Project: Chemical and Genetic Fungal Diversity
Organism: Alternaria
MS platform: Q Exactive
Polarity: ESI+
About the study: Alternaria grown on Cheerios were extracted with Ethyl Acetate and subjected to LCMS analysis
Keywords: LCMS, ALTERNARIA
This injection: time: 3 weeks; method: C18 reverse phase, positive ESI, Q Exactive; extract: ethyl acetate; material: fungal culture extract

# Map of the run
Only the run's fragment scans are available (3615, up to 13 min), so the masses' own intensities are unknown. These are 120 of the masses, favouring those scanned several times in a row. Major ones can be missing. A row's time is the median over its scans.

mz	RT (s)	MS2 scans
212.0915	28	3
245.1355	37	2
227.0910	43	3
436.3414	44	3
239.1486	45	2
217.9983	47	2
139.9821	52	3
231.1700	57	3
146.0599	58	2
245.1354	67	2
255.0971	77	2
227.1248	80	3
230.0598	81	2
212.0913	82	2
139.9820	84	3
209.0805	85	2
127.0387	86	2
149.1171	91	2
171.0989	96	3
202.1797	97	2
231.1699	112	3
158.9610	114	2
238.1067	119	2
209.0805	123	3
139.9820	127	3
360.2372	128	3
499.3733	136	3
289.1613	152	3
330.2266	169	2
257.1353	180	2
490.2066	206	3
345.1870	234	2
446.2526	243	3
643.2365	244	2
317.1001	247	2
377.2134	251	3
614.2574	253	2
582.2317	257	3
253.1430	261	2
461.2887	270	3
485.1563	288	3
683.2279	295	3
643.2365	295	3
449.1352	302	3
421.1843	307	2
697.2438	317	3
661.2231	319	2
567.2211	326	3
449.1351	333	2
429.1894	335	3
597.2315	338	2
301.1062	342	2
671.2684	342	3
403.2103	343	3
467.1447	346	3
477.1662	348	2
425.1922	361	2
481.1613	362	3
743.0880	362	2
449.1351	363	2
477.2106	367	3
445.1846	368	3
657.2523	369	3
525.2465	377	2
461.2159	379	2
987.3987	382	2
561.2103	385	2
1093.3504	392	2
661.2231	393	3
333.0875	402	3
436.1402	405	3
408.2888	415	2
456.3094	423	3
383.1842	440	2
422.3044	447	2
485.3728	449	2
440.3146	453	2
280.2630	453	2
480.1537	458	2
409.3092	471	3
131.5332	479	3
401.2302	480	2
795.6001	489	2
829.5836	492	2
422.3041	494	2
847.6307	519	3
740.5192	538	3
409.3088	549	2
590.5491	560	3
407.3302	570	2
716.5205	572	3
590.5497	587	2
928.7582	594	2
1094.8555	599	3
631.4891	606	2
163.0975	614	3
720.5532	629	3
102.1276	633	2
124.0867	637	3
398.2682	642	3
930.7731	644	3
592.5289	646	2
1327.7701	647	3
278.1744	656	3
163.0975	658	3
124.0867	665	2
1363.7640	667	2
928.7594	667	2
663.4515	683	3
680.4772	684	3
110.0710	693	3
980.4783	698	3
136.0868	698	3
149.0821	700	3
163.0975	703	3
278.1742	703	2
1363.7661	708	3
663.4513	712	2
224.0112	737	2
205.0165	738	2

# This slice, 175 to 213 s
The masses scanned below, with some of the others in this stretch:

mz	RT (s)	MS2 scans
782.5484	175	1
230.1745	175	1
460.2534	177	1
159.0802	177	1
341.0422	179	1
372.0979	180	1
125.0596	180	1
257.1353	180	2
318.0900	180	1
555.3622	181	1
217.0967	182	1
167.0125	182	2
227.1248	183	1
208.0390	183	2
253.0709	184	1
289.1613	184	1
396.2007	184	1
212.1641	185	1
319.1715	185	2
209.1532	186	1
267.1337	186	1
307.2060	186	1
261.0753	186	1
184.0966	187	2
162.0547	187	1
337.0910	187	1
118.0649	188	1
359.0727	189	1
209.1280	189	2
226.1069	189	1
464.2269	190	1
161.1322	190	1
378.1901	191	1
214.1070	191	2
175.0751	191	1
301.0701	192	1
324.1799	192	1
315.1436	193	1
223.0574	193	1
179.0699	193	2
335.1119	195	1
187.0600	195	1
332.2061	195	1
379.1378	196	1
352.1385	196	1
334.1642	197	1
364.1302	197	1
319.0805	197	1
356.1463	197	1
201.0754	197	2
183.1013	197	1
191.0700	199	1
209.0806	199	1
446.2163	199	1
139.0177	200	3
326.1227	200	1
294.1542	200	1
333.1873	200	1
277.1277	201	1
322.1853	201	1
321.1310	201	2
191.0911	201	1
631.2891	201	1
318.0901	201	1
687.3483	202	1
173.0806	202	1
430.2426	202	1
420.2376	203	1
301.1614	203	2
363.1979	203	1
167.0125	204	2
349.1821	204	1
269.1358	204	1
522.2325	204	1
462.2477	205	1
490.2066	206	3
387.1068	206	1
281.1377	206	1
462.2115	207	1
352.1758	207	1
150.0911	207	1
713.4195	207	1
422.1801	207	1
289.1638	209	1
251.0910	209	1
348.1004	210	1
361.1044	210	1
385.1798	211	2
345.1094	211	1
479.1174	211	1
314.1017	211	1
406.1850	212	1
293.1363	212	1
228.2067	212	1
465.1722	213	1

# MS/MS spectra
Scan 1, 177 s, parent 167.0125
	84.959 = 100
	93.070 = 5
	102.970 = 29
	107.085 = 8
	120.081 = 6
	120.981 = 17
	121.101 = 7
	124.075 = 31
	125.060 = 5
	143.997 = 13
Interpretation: Reads as inorganic or metal-containing ion. Estimated probability 0.80.

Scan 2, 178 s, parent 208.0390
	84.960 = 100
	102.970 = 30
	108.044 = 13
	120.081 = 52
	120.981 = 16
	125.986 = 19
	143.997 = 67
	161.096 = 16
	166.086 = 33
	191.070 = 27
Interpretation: Likely calcium adduct ion: CaC7H10N3O2+. This scan alone may not settle the call. Estimated probability 0.79.

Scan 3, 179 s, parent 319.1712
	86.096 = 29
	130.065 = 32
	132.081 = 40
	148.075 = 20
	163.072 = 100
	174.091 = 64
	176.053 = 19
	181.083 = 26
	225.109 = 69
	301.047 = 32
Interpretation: Tentative composition C11H23N6O5+. Another ion of the same compound would help confirm this. Estimated probability 0.71.

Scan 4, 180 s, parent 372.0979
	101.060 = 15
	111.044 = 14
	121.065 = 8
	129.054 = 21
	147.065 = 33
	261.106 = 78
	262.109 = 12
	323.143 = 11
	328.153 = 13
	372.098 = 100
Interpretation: By mass alone: 129.054 C6H9O3+, 121.065 C8H9O+, 111.044 C6H7O2+, 101.060 C5H9O2+. Formula: undetermined. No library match.

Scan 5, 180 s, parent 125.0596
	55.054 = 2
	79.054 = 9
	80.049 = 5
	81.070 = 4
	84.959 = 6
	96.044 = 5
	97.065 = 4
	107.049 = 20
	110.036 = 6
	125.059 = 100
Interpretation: The ion is C7H9O2+. Estimated probability 1.00.

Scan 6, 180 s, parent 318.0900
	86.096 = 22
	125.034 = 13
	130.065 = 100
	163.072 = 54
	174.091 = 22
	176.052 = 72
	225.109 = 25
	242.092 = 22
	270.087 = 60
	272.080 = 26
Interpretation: Precursor loses CH4S to 270.087. Ion C15H16N3O3S+, likely [M+H]+ of C15H15N3O3S; structure open. Estimated probability 0.87.

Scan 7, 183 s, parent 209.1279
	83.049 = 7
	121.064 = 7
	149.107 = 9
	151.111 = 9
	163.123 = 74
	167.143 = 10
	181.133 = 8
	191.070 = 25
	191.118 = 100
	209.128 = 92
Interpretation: The ion is C11H17N2O2+. Estimated probability 0.99.

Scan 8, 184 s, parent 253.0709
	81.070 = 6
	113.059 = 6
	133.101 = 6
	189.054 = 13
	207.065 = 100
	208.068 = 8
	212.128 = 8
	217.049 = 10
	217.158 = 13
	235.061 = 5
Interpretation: Ion C12H13O6+, likely [M+H]+ of C12H12O6; structure open. Estimated probability 0.93.

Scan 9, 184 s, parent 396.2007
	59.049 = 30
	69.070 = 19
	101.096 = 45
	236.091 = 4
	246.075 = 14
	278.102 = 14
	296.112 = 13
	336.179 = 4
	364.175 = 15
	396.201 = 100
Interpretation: Tentative composition C20H30NO7+. Estimated probability 0.84.

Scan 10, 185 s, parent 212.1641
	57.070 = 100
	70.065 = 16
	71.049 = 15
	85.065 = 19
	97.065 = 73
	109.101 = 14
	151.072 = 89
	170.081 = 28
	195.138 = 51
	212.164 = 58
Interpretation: The ion is C12H22NO2+. Estimated probability 0.99.

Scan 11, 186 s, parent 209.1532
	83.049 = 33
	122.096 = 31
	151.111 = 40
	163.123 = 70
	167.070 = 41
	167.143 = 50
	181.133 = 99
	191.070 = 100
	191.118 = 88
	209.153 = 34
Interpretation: Precursor loses C2H2O to 167.143. Tentative composition C13H21O2+. Much of the strong signal is not assigned to this ion.

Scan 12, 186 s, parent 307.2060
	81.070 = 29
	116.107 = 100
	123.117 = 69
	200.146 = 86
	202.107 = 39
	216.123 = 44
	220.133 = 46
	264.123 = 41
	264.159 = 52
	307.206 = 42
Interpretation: By mass alone: 123.117 C9H15+, 116.107 C6H14NO+, 81.070 C6H9+. Formula: undetermined. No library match.

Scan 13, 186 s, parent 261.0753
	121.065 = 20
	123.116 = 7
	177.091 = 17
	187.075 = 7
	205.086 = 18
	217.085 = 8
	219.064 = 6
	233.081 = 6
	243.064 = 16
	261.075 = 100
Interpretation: The ion is C14H13O5+. Estimated probability 0.98.

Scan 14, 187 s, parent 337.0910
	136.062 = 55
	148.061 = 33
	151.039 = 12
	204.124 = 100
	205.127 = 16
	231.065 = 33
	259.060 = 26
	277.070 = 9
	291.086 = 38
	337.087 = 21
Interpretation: Precursor loses CH2O2 to 291.086. Tentative composition C16H17O8+. Much of the strong signal is not assigned to this ion.

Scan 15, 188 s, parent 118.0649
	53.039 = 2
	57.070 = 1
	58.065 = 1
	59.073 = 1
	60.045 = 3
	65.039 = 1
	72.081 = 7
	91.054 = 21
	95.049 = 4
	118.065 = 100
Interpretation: The ion is C8H8N+. Estimated probability 1.00.

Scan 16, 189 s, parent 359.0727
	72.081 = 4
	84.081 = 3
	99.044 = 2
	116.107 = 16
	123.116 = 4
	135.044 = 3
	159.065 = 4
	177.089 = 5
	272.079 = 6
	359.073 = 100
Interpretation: By mass alone: 123.116 C9H15+, 116.107 C6H14NO+, 99.044 C5H7O2+, 84.081 C5H10N+, 72.081 C4H10N+. Possible markers: 84.081 (lysine or pipecolate immonium). Formula: undetermined. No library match.

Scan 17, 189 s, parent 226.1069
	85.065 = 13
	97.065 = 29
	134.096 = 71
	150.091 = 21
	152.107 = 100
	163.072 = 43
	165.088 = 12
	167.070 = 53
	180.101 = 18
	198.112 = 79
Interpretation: Ion C11H16NO4+, likely [M+H]+ of C11H15NO4; structure open. Estimated probability 0.85.

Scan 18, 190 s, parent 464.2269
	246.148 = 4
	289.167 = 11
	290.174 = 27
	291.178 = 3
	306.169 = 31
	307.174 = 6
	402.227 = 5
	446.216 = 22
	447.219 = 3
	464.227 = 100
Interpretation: Ion C24H34NO8+, likely [M+H]+ of C24H33NO8; structure open. Estimated probability 0.78.

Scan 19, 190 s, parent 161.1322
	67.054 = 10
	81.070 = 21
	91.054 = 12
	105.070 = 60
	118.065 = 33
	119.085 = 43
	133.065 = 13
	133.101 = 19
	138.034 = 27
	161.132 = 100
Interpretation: The ion is C12H17+. Estimated probability 0.99.

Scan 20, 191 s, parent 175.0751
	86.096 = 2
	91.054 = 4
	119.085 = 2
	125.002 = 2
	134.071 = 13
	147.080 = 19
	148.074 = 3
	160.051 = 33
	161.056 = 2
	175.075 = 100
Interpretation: The ion is C11H11O2+. Estimated probability 1.00.
Possible structures for C11H10O2 [M+H]+ (probability):
- 4-Methoxy-1-naphthol, COc1ccc(O)c2ccccc12 0.37
- 8-Methoxynaphthalene-1-ol, COc1cccc2cccc(O)c12 0.06
- 5-methoxynaphthalen-1-ol, COc1cccc2c(O)cccc12 0.06
- something else 0.51

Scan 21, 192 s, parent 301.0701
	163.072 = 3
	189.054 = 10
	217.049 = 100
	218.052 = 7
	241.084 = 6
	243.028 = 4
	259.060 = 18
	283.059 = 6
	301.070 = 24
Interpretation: The ion is C16H13O6+. Estimated probability 1.00.

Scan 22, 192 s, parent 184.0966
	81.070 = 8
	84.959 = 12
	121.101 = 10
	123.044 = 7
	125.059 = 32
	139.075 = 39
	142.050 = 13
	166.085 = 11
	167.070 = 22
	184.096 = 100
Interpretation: The ion is C9H14NO3+. Estimated probability 1.00.

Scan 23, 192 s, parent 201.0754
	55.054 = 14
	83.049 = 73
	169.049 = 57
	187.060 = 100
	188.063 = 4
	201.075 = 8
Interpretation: Ion C9H13O5+, likely [M+H]+ of C9H12O5; structure open. Estimated probability 0.99.

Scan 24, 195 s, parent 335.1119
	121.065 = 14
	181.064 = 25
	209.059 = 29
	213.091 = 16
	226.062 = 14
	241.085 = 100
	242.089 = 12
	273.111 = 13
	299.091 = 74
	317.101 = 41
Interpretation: The ion is C17H19O7+. Estimated probability 0.98.

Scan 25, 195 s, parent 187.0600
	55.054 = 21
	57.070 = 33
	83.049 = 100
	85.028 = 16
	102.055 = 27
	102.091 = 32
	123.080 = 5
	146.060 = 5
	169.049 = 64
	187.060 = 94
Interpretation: Precursor loses H2O to 169.049. Ion C8H11O5+, likely [M+H]+ of C8H10O5; structure open. Estimated probability 0.82.
Possible structures for C8H10O5 [M+H]+ (probability):
- (2-oxo-1,3-dioxolan-4-yl) 2-methylbut-2-enoate, CC=C(C)C(=O)OC1COC(=O)O1 0.05
- 2-(2-methoxyethenyl)-2-methyl-1,3-dioxane-4,6-dione, COC=CC1(C)OC(=O)CC(=O)O1 0.05
- 4-(4,6-dioxo-1,3-dioxan-2-yl)butanal, O=CCCCC1OC(=O)CC(=O)O1 0.03
- something else 0.87

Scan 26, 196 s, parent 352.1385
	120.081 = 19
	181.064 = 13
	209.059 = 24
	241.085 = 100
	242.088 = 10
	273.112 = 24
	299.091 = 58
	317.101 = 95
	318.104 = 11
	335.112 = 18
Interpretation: The ion is C17H22NO7+. Estimated probability 0.97.

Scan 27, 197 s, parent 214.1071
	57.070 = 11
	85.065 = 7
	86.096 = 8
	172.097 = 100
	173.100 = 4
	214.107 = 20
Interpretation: The ion is C10H16NO4+. Estimated probability 1.00.

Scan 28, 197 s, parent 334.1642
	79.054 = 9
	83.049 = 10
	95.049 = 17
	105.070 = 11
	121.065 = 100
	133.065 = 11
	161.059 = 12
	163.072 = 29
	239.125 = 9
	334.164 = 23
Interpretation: The ion is C18H24NO5+. Estimated probability 1.00.

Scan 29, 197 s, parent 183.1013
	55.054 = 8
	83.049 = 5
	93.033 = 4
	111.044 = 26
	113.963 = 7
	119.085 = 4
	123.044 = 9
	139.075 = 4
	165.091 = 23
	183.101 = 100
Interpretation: Ion C10H15O3+, likely [M+H]+ of C10H14O3; structure open. Estimated probability 0.95.

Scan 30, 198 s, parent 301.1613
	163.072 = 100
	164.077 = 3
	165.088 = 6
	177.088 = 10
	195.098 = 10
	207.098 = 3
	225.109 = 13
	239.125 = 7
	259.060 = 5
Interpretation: Ion C11H21N6O4+, likely [M+H]+ of C11H20N6O4; structure open. Estimated probability 0.94.
Possible structures (probability):
- COCNc1nc(N(CO)COC)nc(N(CO)COC)n1 as [M+H-H2O]+ 0.18
- COCNc1nc(NC(C)=O)nc(N(COC)COC)n1 as [M+H]+ 0.07
- COCN(CO)c1nc(NCO)nc(N(COC)COC)n1 as [M+H-H2O]+ 0.06
- COCNc1nc(N(C)COC)nc(N(C=O)COC)n1 as [M+H]+ 0.04
- something else 0.65

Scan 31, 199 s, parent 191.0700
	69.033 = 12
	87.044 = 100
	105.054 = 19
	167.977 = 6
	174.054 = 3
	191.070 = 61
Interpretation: Tentative composition C11H11O3+. May be an in-source fragment. Estimated probability 0.84.

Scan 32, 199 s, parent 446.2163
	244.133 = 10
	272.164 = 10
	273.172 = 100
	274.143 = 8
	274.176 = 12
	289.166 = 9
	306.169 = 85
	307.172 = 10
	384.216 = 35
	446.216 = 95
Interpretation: Tentative composition C24H32NO7+. Another ion of the same compound would help confirm this. Estimated probability 0.70.

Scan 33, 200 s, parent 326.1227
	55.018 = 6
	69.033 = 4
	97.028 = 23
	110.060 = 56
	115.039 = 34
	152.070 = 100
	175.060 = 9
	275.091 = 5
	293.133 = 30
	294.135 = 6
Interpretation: Ion C15H20NO7+, likely [M+H]+ of C15H19NO7; structure open. Estimated probability 0.99.

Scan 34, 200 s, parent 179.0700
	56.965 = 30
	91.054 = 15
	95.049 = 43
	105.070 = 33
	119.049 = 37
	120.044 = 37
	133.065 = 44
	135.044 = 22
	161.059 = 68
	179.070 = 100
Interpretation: Ion C10H11O3+, likely [M+H]+ of C10H10O3; structure open. Estimated probability 0.88.

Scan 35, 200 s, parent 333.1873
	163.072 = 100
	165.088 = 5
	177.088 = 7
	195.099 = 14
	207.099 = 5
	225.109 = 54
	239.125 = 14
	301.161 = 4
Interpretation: Ion C12H25N6O5+, likely [M+H]+ of C12H24N6O5; structure open. Estimated probability 0.98.
Possible structures for C12H24N6O5 [M+H]+ (probability):
- COCN(COC)c1nc(NCO)nc(N(COC)COC)n1 0.47
- COCNc1nc(N(CO)COC)nc(N(COC)COC)n1 0.30
- something else 0.23

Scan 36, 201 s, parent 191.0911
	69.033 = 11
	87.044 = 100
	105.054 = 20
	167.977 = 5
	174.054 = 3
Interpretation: Ion C8H15O5+, likely [M+H]+ of C8H14O5; structure open. Estimated probability 0.96.
Possible structures for C8H14O5 [M+H]+ (probability):
- CC(O)CC(=O)OC(C)CC(=O)O 0.26
- something else 0.74

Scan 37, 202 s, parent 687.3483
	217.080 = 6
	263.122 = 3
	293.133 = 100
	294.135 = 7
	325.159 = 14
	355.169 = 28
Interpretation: Comes out with scan 35, and together they fit one molecule, C12H24N6O5, as [M+H]+ there and [2M+Na]+ here. That would make the ion C24H48N12NaO10+.

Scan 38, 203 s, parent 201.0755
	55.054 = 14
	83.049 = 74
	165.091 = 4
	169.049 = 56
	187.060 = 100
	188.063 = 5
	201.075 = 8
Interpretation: Ion C9H13O5+, likely [M+H]+ of C9H12O5; structure open. Estimated probability 0.99.

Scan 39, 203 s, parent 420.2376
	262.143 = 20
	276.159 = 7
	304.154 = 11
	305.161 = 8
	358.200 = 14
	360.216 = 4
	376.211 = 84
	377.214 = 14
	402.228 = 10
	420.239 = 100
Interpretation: Best formula C23H33NO6 as [M+H]+; not identified further.

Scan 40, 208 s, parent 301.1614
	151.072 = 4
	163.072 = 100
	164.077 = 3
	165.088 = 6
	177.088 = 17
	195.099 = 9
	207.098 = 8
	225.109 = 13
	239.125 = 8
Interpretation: Ion C11H21N6O4+, likely [M+H]+ of C11H20N6O4; structure open. Estimated probability 0.94.
Possible structures (probability):
- COCNc1nc(N(CO)COC)nc(N(CO)COC)n1 as [M+H-H2O]+ 0.18
- COCNc1nc(NC(C)=O)nc(N(COC)COC)n1 as [M+H]+ 0.07
- COCN(CO)c1nc(NCO)nc(N(COC)COC)n1 as [M+H-H2O]+ 0.06
- COCNc1nc(N(C)COC)nc(N(C=O)COC)n1 as [M+H]+ 0.04
- something else 0.65

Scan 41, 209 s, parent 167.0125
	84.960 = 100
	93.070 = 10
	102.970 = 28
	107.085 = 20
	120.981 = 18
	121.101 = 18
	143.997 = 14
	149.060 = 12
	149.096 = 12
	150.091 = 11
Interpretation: Reads as inorganic or metal-containing ion. This scan alone may not settle the call. Estimated probability 0.78.

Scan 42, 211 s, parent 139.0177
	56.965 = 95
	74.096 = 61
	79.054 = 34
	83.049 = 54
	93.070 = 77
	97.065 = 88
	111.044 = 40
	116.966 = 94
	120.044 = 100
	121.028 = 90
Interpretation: Formula: undetermined. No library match.

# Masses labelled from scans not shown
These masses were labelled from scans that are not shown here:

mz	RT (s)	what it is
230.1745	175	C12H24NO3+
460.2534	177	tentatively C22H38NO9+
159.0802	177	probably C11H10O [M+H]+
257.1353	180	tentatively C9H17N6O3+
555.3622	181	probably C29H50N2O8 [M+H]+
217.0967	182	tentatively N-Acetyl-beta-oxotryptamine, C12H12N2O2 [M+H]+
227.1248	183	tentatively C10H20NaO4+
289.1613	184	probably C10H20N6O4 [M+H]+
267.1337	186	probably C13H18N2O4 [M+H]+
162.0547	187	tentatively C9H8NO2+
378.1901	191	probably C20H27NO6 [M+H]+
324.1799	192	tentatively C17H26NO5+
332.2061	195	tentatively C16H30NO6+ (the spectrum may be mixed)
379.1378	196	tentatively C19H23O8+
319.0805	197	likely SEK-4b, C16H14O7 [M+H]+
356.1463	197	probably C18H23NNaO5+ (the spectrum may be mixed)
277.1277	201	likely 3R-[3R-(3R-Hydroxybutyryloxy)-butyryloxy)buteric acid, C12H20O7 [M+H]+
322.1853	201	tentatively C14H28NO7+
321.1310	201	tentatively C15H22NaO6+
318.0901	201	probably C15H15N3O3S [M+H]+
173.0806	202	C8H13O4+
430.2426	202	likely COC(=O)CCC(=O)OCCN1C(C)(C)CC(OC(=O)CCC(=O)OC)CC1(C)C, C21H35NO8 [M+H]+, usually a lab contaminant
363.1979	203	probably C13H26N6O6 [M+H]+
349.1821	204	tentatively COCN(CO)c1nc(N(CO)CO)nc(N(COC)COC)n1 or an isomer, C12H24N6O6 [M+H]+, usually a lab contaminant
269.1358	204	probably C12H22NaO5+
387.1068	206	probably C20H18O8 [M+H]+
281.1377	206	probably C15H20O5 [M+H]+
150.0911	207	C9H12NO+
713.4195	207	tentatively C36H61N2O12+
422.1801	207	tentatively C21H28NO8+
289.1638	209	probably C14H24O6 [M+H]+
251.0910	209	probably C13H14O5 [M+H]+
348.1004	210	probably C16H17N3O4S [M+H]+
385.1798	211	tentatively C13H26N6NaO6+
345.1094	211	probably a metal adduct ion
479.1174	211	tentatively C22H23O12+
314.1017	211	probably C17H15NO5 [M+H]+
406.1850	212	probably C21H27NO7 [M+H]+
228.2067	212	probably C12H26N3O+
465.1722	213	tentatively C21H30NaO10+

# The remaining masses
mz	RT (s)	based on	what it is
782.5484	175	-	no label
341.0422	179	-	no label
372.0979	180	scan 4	no label
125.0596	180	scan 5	C7H9O2+
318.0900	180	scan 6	probably C15H15N3O3S [M+H]+
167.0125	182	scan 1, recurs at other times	probably an inorganic or metal-containing ion (perhaps background, or a peak's tail)
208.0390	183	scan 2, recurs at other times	probably a calcium adduct ion (perhaps background, or a peak's tail)
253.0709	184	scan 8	probably C12H12O6 [M+H]+
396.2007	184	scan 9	tentatively C20H30NO7+
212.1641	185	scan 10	C12H22NO2+
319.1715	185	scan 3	tentatively C11H23N6O5+
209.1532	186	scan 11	tentatively C13H21O2+ (the spectrum may be mixed)
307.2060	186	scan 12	no label
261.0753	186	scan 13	C14H13O5+
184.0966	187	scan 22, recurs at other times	C9H14NO3+ (perhaps background, or a peak's tail)
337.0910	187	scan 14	tentatively C16H17O8+ (the spectrum may be mixed)
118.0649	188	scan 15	C8H8N+
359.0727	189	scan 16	no label
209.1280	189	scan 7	C11H17N2O2+
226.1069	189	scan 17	probably C11H15NO4 [M+H]+
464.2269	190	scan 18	probably C24H33NO8 [M+H]+
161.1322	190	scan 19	C12H17+
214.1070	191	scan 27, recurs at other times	C10H16NO4+ (perhaps background, or a peak's tail)
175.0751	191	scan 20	C11H11O2+
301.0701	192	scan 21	C16H13O6+
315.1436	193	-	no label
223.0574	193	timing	probably [M+Na]+ of the molecule that gives 201.0754 (C9H12O5)
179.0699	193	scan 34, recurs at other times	probably C10H10O3 [M+H]+ (perhaps background, or a peak's tail)
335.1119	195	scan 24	C17H19O7+
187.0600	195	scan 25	probably C8H10O5 [M+H]+
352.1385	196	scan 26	C17H22NO7+
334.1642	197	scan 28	C18H24NO5+
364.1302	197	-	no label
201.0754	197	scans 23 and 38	probably C9H12O5 [M+H]+
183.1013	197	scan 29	probably C10H14O3 [M+H]+
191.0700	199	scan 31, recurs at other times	tentatively C11H11O3+ (perhaps background, or a peak's tail)
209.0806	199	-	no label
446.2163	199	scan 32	tentatively C24H32NO7+
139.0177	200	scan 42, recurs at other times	no label (perhaps background, or a peak's tail)
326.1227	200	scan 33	probably C15H19NO7 [M+H]+
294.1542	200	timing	probably [M+NH4]+ of the molecule that gives 277.1277 (C12H20O7)
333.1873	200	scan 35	probably C12H24N6O5 [M+H]+
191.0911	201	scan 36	probably C8H14O5 [M+H]+
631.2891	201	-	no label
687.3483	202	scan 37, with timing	probably [2M+Na]+ of the molecule that gives 333.1873 (C12H24N6O5)
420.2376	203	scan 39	probably C23H33NO6 [M+H]+
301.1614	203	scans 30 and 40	probably C11H20N6O4 [M+H]+
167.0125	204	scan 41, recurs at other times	probably an inorganic or metal-containing ion (perhaps background, or a peak's tail)
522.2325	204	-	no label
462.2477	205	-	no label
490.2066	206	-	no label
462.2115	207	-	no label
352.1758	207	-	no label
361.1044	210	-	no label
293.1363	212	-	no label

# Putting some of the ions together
- At 197 s, 2 masses probably come from one molecule, C9H12O5: 201.0754 [M+H]+ and 223.0574 [M+Na]+.
- At 200 s, 2 masses probably come from one molecule, C12H24N6O5: 333.1873 [M+H]+ and 687.3483 [2M+Na]+.
- At 201 s, 2 masses probably come from one molecule, likely 3R-[3R-(3R-Hydroxybutyryloxy)-butyryloxy)buteric acid (C12H20O7): 277.1277 [M+H]+ and 294.1542 [M+NH4]+.